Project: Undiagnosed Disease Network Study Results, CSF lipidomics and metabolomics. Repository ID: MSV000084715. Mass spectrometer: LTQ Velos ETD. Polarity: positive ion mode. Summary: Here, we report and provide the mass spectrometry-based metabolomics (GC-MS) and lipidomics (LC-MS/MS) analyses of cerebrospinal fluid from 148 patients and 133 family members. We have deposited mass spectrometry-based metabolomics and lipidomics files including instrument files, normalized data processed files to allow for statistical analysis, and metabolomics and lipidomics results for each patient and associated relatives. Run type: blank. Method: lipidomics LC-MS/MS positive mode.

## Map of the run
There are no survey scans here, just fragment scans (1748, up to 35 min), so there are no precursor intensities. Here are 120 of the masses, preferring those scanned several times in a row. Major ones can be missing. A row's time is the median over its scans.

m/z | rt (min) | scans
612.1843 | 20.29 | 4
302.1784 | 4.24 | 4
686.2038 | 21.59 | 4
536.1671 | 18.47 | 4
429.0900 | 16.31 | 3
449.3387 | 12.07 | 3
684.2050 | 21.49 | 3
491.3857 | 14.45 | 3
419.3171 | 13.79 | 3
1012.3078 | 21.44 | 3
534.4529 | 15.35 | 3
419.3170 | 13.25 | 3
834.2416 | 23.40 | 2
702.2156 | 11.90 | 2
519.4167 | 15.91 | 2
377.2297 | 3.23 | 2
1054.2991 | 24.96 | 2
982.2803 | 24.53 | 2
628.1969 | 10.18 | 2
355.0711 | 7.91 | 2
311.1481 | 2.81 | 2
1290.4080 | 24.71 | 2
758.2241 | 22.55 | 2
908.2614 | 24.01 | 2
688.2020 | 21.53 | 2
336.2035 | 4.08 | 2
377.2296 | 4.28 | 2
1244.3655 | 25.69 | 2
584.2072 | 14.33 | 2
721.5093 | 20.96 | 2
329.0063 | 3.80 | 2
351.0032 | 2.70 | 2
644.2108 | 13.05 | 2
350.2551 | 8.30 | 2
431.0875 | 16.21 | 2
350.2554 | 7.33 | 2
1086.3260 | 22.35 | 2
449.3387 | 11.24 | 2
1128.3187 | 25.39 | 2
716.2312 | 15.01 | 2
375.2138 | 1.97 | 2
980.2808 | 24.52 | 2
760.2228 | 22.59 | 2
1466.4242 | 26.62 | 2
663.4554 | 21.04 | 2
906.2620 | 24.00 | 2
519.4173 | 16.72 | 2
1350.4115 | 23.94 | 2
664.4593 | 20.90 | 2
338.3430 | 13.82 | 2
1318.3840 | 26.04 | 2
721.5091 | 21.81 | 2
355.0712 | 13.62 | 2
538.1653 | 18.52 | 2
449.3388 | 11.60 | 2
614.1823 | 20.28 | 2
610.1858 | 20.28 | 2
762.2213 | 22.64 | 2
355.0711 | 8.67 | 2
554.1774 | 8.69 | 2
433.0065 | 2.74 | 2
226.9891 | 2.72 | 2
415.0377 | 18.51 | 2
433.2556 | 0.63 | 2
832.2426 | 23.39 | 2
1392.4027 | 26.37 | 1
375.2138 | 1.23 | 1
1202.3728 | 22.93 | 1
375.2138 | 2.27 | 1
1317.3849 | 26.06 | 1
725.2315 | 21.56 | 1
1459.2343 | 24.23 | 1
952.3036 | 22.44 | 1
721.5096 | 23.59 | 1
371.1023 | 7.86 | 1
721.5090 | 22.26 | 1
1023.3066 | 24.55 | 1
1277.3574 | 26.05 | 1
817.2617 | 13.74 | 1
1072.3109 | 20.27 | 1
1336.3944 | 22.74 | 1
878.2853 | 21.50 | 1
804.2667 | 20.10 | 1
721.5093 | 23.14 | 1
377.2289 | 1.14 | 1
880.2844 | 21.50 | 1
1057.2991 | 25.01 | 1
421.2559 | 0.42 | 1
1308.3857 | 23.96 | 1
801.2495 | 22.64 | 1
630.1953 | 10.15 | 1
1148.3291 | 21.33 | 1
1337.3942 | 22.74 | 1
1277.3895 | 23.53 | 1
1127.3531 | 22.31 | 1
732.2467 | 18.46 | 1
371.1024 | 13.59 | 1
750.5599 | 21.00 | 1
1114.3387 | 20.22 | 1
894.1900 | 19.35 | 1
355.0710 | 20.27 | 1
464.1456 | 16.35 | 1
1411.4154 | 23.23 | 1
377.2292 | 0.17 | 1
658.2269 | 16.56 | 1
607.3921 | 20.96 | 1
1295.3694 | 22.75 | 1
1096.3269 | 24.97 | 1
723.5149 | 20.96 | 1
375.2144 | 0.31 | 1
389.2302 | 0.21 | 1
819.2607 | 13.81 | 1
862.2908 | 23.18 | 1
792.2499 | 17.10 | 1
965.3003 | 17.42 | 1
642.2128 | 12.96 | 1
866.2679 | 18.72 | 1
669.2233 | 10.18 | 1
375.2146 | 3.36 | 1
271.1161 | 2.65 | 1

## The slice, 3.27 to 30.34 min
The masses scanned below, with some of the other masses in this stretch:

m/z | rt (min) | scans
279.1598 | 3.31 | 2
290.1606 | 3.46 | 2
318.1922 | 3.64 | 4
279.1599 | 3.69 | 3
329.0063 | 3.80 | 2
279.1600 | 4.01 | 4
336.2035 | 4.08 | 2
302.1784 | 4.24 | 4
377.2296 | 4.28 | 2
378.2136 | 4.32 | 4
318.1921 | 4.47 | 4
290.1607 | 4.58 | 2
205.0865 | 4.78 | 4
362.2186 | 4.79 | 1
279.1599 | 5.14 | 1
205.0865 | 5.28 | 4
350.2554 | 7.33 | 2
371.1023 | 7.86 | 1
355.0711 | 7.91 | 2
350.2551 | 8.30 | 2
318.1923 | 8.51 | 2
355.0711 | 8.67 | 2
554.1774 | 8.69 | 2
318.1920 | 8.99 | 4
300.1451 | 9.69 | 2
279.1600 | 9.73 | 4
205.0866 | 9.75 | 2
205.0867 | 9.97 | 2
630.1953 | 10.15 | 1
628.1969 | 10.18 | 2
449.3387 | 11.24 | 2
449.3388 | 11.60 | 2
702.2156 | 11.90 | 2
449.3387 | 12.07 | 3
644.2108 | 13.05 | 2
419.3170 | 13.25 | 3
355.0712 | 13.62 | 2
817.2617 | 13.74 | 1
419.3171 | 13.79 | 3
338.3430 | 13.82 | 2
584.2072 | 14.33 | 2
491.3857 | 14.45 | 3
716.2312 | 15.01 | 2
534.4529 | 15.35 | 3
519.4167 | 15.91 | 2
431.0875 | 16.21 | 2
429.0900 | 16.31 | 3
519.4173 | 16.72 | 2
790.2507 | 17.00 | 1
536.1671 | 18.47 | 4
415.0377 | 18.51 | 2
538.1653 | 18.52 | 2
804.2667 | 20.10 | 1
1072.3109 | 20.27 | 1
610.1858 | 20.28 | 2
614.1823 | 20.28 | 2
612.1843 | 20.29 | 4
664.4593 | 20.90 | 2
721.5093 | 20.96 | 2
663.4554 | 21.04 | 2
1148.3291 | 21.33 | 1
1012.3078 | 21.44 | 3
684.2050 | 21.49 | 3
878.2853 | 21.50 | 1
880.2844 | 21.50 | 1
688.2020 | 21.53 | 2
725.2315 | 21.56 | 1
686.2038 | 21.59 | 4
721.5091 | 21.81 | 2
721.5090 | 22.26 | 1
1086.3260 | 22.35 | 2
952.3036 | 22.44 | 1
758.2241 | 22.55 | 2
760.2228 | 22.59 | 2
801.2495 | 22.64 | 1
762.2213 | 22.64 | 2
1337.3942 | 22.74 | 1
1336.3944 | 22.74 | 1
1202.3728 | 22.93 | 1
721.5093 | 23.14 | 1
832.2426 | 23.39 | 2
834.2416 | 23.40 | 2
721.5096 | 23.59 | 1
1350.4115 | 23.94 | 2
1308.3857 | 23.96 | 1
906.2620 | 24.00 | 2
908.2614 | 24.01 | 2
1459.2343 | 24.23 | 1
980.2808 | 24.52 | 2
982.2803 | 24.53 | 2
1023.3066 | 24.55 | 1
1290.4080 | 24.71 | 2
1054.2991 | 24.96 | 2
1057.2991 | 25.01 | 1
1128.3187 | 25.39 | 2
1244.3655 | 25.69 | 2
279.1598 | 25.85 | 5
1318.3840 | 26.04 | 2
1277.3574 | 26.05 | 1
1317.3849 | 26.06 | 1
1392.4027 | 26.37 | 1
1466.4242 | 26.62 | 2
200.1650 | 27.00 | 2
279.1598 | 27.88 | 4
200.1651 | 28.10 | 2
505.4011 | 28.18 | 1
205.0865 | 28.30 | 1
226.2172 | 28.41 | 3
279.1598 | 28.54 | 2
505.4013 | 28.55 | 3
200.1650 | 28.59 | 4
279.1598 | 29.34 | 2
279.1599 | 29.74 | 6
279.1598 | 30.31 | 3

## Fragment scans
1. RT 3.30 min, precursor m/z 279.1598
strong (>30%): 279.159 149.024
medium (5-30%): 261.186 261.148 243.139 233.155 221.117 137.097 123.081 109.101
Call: Likely formula C16H22O4 ([M+H]+, ion C16H23O4+). Confidence 1.00.
Peaks:
279.159 C16H23O4+ precursor
261.148 C16H21O3+
243.139 C16H19O2+
233.155 C15H21O2+
221.117 C13H17O3+
149.024 C8H5O3+
137.097 C9H13O+
123.081 C8H11O+
109.101 C8H13+
Candidates for C16H22O4 [M+H]+, with the chance of each:
Dibutyl phthalate, CCCCOC(=O)c1ccccc1C(=O)OCCCC: 0.29
something else: 0.71

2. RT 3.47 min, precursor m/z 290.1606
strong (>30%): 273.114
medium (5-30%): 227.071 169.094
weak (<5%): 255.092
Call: Tentative composition C13H24NO6+. A better scan would help confirm this. Some main peaks are unassigned, so the spectrum may be mixed.

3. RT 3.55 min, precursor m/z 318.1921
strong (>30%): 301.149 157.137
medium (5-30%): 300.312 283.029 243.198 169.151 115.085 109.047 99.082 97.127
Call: Composition C15H28NO6+; not identified further. A better scan would help confirm this.

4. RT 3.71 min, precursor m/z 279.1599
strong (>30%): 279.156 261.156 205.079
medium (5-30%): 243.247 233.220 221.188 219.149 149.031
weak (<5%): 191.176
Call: Composition C16H23O4+; not identified further. A better scan would help confirm this. Some main peaks are unassigned, so the spectrum may be mixed.

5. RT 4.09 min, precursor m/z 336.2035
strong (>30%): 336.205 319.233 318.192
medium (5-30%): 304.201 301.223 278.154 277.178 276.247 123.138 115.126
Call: Precursor loses H2O to 318.192.

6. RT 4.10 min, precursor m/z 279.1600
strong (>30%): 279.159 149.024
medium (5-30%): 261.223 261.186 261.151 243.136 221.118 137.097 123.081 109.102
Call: Likely formula C16H22O4 ([M+H]+, ion C16H23O4+). Confidence 0.96.
Peaks:
279.159 C16H23O4+ precursor
261.151 C16H21O3+
243.136 C16H19O2+
221.118 C13H17O3+
149.024 C8H5O3+
137.097 C9H13O+
123.081 C8H11O+
109.102 C8H13+
Candidates for C16H22O4 [M+H]+, with the chance of each:
Dibutyl phthalate, CCCCOC(=O)c1ccccc1C(=O)OCCCC: 0.16
Octyl hydrogen phthalate, CCCCCCCCOC(=O)c1ccccc1C(=O)O: 0.06
something else: 0.78

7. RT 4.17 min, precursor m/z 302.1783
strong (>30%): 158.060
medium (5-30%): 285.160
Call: Formula candidates: C15H28NO3S+ 0.43.

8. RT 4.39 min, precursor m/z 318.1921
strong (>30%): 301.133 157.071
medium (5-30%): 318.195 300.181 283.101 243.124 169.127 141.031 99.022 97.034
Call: Composition C15H28NO6+; not identified further. A better scan would help confirm this. Some main peaks are unassigned, so the spectrum may be mixed.

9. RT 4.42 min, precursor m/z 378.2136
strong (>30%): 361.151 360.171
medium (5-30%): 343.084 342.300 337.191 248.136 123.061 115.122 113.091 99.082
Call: By mass alone: 115.122 C6H15N2+, 99.082 C6H11O+.

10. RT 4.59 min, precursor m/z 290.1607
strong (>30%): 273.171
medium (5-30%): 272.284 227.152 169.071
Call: Composition C13H24NO6+; not identified further. A better scan would help confirm this. Some main peaks are unassigned, so the spectrum may be mixed.

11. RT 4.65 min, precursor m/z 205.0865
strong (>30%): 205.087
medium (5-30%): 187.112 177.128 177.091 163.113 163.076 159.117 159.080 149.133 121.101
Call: Tentative composition C12H13O3+. A better scan would help confirm this.

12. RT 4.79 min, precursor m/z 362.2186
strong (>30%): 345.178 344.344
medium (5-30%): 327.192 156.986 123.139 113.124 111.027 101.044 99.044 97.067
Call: Composition C17H32NO7+; not identified further. A better scan would help confirm this.

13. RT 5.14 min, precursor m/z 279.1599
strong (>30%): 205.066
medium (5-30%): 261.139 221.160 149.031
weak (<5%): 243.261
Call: Composition C16H23O4+; not identified further. A better scan would help confirm this. Some main peaks are unassigned, so the spectrum may be mixed.

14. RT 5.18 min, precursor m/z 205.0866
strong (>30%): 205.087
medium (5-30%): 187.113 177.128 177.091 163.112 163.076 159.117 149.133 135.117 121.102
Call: Tentative composition C12H13O3+.

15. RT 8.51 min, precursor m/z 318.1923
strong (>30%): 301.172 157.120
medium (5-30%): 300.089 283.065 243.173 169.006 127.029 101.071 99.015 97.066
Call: Tentative composition C15H28NO6+. A better scan would help confirm this. Some main peaks are unassigned, so the spectrum may be mixed.

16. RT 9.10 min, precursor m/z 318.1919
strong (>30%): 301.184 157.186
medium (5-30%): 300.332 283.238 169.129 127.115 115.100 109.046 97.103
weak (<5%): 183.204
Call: Composition C15H28NO6+; not identified further. A better scan would help confirm this. Some main peaks are unassigned, so the spectrum may be mixed.

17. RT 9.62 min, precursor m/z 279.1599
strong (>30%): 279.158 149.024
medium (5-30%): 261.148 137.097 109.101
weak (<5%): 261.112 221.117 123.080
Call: Likely formula C16H22O4 ([M+H]+, ion C16H23O4+). Confidence 0.95. Likely class: Benzene and substituted derivatives.
Peaks:
279.158 C16H23O4+ precursor
261.148 C16H21O3+
221.117 C13H17O3+
149.024 C8H5O3+
137.097 C9H13O+
123.080 C8H11O+
109.101 C8H13+

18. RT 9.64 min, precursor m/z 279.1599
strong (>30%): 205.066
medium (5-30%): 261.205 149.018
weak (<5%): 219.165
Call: Composition C16H23O4+; not identified further. A better scan would help confirm this. Some main peaks are unassigned, so the spectrum may be mixed.

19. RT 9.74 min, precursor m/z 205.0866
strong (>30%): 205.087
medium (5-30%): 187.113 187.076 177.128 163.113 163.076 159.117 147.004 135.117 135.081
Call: Tentative composition C12H13O3+. A better scan would help confirm this.

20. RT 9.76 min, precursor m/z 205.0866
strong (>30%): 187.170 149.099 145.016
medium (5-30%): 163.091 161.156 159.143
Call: Tentative composition C12H13O3+. A better scan would help confirm this. Some main peaks are unassigned, so the spectrum may be mixed.

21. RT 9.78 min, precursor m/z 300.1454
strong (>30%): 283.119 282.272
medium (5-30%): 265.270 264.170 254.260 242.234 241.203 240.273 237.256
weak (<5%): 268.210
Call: Tentative composition C15H18N5O2+. Confidence 0.58.
Peaks:
283.119 C15H15N4O2+

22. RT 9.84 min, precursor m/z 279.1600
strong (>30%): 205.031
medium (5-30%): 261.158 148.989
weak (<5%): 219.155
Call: Composition C16H23O4+; not identified further. A better scan would help confirm this. Some main peaks are unassigned, so the spectrum may be mixed.

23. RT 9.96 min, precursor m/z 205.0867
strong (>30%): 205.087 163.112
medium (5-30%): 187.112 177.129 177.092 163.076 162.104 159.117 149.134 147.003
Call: Tentative composition C12H13O3+. A better scan would help confirm this.

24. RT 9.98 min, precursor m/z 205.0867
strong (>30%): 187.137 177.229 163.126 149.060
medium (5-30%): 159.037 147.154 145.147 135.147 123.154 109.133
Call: Tentative composition C12H13O3+. A better scan would help confirm this. Some main peaks are unassigned, so the spectrum may be mixed.

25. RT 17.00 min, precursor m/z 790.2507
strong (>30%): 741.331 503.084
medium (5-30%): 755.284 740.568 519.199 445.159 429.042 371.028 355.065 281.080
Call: Reads as siloxane background ion. A better scan would help confirm this. Confidence 0.93.

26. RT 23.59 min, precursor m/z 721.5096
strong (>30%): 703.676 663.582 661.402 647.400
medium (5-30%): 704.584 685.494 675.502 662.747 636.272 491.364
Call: Precursor loses 2 H2O to 685.494, CH2O2 to 675.502.

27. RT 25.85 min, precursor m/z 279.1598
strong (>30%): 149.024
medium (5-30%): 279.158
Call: Likely formula C16H22O4 ([M+H]+, ion C16H23O4+). Confidence 0.92. Likely class: Benzene and substituted derivatives.
Peaks:
279.158 C16H23O4+ precursor
149.024 C8H5O3+
Candidates for C16H22O4 [M+H]+, with the chance of each:
Diisobutyl phthalate, CC(C)COC(=O)c1ccccc1C(=O)OCC(C)C: 0.15
Octyl hydrogen phthalate, CCCCCCCCOC(=O)c1ccccc1C(=O)O: 0.06
Dibutyl phthalate, CCCCOC(=O)c1ccccc1C(=O)OCCCC: 0.06
something else: 0.73

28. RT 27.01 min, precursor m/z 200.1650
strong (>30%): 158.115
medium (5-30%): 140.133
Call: Tentative composition C11H22NO2+. Some main peaks are unassigned, so the spectrum may be mixed.

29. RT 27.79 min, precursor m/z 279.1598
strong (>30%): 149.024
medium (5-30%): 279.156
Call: Likely formula C16H22O4 ([M+H]+, ion C16H23O4+). Confidence 0.96. Likely class: Benzene and substituted derivatives.
Peaks:
149.024 C8H5O3+
Candidates for C16H22O4 [M+H]+, with the chance of each:
Dibutyl phthalate, CCCCOC(=O)c1ccccc1C(=O)OCCCC: 0.29
Diisobutyl phthalate, CC(C)COC(=O)c1ccccc1C(=O)OCC(C)C: 0.07
Octyl hydrogen phthalate, CCCCCCCCOC(=O)c1ccccc1C(=O)O: 0.06
something else: 0.58

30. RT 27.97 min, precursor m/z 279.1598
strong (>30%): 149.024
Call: Likely formula C16H22O4 ([M+H]+, ion C16H23O4+). Confidence 0.93. Likely class: Benzene and substituted derivatives.
Peaks:
149.024 C8H5O3+
Candidates for C16H22O4 [M+H]+, with the chance of each:
Diisobutyl phthalate, CC(C)COC(=O)c1ccccc1C(=O)OCC(C)C: 0.15
Octyl hydrogen phthalate, CCCCCCCCOC(=O)c1ccccc1C(=O)O: 0.06
Dibutyl phthalate, CCCCOC(=O)c1ccccc1C(=O)OCCCC: 0.05
something else: 0.74

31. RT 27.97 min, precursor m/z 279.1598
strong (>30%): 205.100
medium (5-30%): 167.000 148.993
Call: Composition C16H23O4+; not identified further. A better scan would help confirm this.

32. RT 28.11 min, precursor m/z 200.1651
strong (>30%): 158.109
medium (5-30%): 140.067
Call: Composition C11H22NO2+; not identified further. A better scan would help confirm this. Some main peaks are unassigned, so the spectrum may be mixed.

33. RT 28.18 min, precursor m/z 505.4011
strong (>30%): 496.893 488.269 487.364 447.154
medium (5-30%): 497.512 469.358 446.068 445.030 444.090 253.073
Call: Tentative composition C30H53N2O4+. A better scan would help confirm this.

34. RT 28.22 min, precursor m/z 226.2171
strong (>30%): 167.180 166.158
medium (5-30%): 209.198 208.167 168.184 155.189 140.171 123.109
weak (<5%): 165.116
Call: Tentative composition C14H28NO+. A better scan would help confirm this. Confidence 0.83.
Peaks:
167.180 C12H23+
166.158 C11H20N+

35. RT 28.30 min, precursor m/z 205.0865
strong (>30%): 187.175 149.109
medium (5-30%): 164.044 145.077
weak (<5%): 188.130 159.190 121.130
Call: Composition C12H13O3+; not identified further. A better scan would help confirm this.

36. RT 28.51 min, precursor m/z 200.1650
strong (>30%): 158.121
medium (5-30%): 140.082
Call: Composition C11H22NO2+; not identified further. A better scan would help confirm this. Some main peaks are unassigned, so the spectrum may be mixed.

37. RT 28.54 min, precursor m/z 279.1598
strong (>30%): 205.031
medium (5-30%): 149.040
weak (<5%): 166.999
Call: Tentative composition C16H23O4+. A better scan would help confirm this. Some main peaks are unassigned, so the spectrum may be mixed.

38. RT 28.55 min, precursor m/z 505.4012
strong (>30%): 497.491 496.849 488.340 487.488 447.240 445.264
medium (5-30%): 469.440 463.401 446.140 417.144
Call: Tentative composition C30H53N2O4+. A better scan would help confirm this.

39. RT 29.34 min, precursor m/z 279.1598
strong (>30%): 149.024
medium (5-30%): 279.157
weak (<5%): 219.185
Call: Likely formula C16H22O4 ([M+H]+, ion C16H23O4+). Confidence 0.92. Likely class: Benzene and substituted derivatives.
Peaks:
279.157 C16H23O4+ precursor
149.024 C8H5O3+
Candidates for C16H22O4 [M+H]+, with the chance of each:
Diisobutyl phthalate, CC(C)COC(=O)c1ccccc1C(=O)OCC(C)C: 0.15
Dibutyl phthalate, CCCCOC(=O)c1ccccc1C(=O)OCCCC: 0.06
Octyl hydrogen phthalate, CCCCCCCCOC(=O)c1ccccc1C(=O)O: 0.05
something else: 0.74

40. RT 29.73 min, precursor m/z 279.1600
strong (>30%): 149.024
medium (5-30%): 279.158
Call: Likely formula C16H22O4 ([M+H]+, ion C16H23O4+). Confidence 0.95. Likely class: Benzene and substituted derivatives.
Peaks:
279.158 C16H23O4+ precursor
149.024 C8H5O3+
Candidates for C16H22O4 [M+H]+, with the chance of each:
Diisobutyl phthalate, CC(C)COC(=O)c1ccccc1C(=O)OCC(C)C: 0.15
Octyl hydrogen phthalate, CCCCCCCCOC(=O)c1ccccc1C(=O)O: 0.06
Dibutyl phthalate, CCCCOC(=O)c1ccccc1C(=O)OCCCC: 0.06
something else: 0.73

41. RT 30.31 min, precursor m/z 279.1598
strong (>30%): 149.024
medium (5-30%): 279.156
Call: Likely formula C16H22O4 ([M+H]+, ion C16H23O4+). Confidence 0.91. Likely class: Benzene and substituted derivatives.
Peaks:
279.156 C16H23O4+ precursor
149.024 C8H5O3+
Candidates for C16H22O4 [M+H]+, with the chance of each:
Diisobutyl phthalate, CC(C)COC(=O)c1ccccc1C(=O)OCC(C)C: 0.15
Octyl hydrogen phthalate, CCCCCCCCOC(=O)c1ccccc1C(=O)O: 0.06
Dibutyl phthalate, CCCCOC(=O)c1ccccc1C(=O)OCCCC: 0.06
something else: 0.73

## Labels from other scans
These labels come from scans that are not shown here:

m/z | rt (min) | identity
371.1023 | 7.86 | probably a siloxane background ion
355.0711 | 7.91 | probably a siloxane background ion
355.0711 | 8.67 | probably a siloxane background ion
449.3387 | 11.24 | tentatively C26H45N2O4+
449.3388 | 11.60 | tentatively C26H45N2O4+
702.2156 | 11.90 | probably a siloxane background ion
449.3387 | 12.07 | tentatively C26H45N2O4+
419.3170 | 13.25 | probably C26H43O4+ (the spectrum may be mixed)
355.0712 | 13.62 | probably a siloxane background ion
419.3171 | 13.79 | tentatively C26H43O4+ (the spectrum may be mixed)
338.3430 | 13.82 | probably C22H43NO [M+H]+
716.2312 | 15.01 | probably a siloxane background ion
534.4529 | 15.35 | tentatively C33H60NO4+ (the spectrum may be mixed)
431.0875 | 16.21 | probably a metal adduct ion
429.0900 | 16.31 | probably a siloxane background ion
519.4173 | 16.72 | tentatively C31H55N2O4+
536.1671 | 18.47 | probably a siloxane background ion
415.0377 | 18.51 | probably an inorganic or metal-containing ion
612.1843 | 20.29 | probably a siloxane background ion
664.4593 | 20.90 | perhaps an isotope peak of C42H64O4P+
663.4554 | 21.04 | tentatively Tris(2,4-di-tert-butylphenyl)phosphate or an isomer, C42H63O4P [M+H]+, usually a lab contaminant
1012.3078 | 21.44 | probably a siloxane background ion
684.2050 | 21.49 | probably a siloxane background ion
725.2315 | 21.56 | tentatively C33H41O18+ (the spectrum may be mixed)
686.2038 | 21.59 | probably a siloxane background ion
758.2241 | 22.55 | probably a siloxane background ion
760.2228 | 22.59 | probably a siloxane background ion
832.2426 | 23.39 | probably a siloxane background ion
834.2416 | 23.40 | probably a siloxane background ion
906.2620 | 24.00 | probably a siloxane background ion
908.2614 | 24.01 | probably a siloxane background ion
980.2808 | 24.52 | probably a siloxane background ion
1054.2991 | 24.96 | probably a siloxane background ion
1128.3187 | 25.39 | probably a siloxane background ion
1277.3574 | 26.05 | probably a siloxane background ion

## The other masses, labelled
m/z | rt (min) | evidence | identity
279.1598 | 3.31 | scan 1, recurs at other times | probably C16H22O4 [M+H]+ (perhaps background, or a peak's tail)
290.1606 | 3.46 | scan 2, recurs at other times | tentatively C13H24NO6+ (the spectrum may be mixed) (perhaps background, or a peak's tail)
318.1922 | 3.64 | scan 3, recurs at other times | probably C15H28NO6+ (perhaps background, or a peak's tail)
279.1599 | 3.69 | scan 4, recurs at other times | probably C16H23O4+ (the spectrum may be mixed) (perhaps background, or a peak's tail)
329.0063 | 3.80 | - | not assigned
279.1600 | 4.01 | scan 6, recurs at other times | probably C16H22O4 [M+H]+ (perhaps background, or a peak's tail)
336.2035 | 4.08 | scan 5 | not assigned
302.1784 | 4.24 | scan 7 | not assigned
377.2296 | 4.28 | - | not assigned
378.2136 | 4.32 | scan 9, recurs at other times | not assigned (perhaps background, or a peak's tail)
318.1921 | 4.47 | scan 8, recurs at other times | probably C15H28NO6+ (the spectrum may be mixed) (perhaps background, or a peak's tail)
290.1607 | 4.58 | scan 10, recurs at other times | probably C13H24NO6+ (the spectrum may be mixed) (perhaps background, or a peak's tail)
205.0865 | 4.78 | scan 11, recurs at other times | tentatively C12H13O3+ (perhaps background, or a peak's tail)
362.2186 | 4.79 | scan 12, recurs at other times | probably C17H32NO7+ (perhaps background, or a peak's tail)
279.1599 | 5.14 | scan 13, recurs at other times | probably C16H23O4+ (the spectrum may be mixed) (perhaps background, or a peak's tail)
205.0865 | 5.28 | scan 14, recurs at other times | tentatively C12H13O3+ (perhaps background, or a peak's tail)
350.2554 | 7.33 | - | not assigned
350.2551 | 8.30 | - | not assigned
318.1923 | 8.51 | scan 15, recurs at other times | tentatively C15H28NO6+ (the spectrum may be mixed) (perhaps background, or a peak's tail)
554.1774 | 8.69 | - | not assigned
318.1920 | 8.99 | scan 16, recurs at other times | probably C15H28NO6+ (the spectrum may be mixed) (perhaps background, or a peak's tail)
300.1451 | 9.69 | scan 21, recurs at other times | tentatively C15H18N5O2+ (perhaps background, or a peak's tail)
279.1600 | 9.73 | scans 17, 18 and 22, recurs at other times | probably C16H22O4 [M+H]+ (perhaps background, or a peak's tail)
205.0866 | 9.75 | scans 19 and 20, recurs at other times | tentatively C12H13O3+ (perhaps background, or a peak's tail)
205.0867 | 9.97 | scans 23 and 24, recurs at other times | tentatively C12H13O3+ (perhaps background, or a peak's tail)
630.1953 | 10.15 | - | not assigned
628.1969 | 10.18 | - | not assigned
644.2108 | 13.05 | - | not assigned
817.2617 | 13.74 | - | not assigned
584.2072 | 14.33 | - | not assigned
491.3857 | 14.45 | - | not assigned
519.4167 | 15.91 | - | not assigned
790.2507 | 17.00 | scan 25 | probably a siloxane background ion
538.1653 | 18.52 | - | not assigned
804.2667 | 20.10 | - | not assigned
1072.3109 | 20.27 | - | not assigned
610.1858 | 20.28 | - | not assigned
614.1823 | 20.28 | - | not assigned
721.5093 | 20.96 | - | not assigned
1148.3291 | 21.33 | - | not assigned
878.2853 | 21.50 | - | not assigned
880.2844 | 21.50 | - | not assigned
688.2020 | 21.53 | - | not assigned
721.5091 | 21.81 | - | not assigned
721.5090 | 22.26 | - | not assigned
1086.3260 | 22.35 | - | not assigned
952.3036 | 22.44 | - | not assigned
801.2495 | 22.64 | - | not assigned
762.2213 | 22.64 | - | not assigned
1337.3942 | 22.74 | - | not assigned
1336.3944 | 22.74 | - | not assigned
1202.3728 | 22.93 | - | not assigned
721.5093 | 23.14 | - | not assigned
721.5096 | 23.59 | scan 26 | not assigned
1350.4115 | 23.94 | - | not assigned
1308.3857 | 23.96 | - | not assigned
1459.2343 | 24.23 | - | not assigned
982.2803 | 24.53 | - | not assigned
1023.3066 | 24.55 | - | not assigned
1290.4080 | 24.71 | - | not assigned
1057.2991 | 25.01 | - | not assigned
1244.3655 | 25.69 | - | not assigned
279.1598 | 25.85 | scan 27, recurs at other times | probably C16H22O4 [M+H]+ (perhaps background, or a peak's tail)
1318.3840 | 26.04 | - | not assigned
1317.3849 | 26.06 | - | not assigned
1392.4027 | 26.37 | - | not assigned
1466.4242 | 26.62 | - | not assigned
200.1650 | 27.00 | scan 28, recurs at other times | tentatively C11H22NO2+ (the spectrum may be mixed) (perhaps background, or a peak's tail)
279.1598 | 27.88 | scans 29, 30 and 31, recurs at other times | probably C16H22O4 [M+H]+ (perhaps background, or a peak's tail)
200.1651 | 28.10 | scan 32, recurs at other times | probably C11H22NO2+ (the spectrum may be mixed) (perhaps background, or a peak's tail)
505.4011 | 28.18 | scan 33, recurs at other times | tentatively C30H53N2O4+ (perhaps background, or a peak's tail)
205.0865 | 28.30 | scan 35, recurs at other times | probably C12H13O3+ (perhaps background, or a peak's tail)
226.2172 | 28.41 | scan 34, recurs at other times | tentatively C14H28NO+ (perhaps background, or a peak's tail)
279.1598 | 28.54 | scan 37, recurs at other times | tentatively C16H23O4+ (the spectrum may be mixed) (perhaps background, or a peak's tail)
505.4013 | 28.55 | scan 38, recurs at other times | tentatively C30H53N2O4+ (perhaps background, or a peak's tail)
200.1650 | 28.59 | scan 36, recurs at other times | probably C11H22NO2+ (the spectrum may be mixed) (perhaps background, or a peak's tail)
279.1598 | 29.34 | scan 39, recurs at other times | probably C16H22O4 [M+H]+ (perhaps background, or a peak's tail)
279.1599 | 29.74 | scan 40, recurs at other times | probably C16H22O4 [M+H]+ (perhaps background, or a peak's tail)
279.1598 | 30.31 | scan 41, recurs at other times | probably C16H22O4 [M+H]+ (perhaps background, or a peak's tail)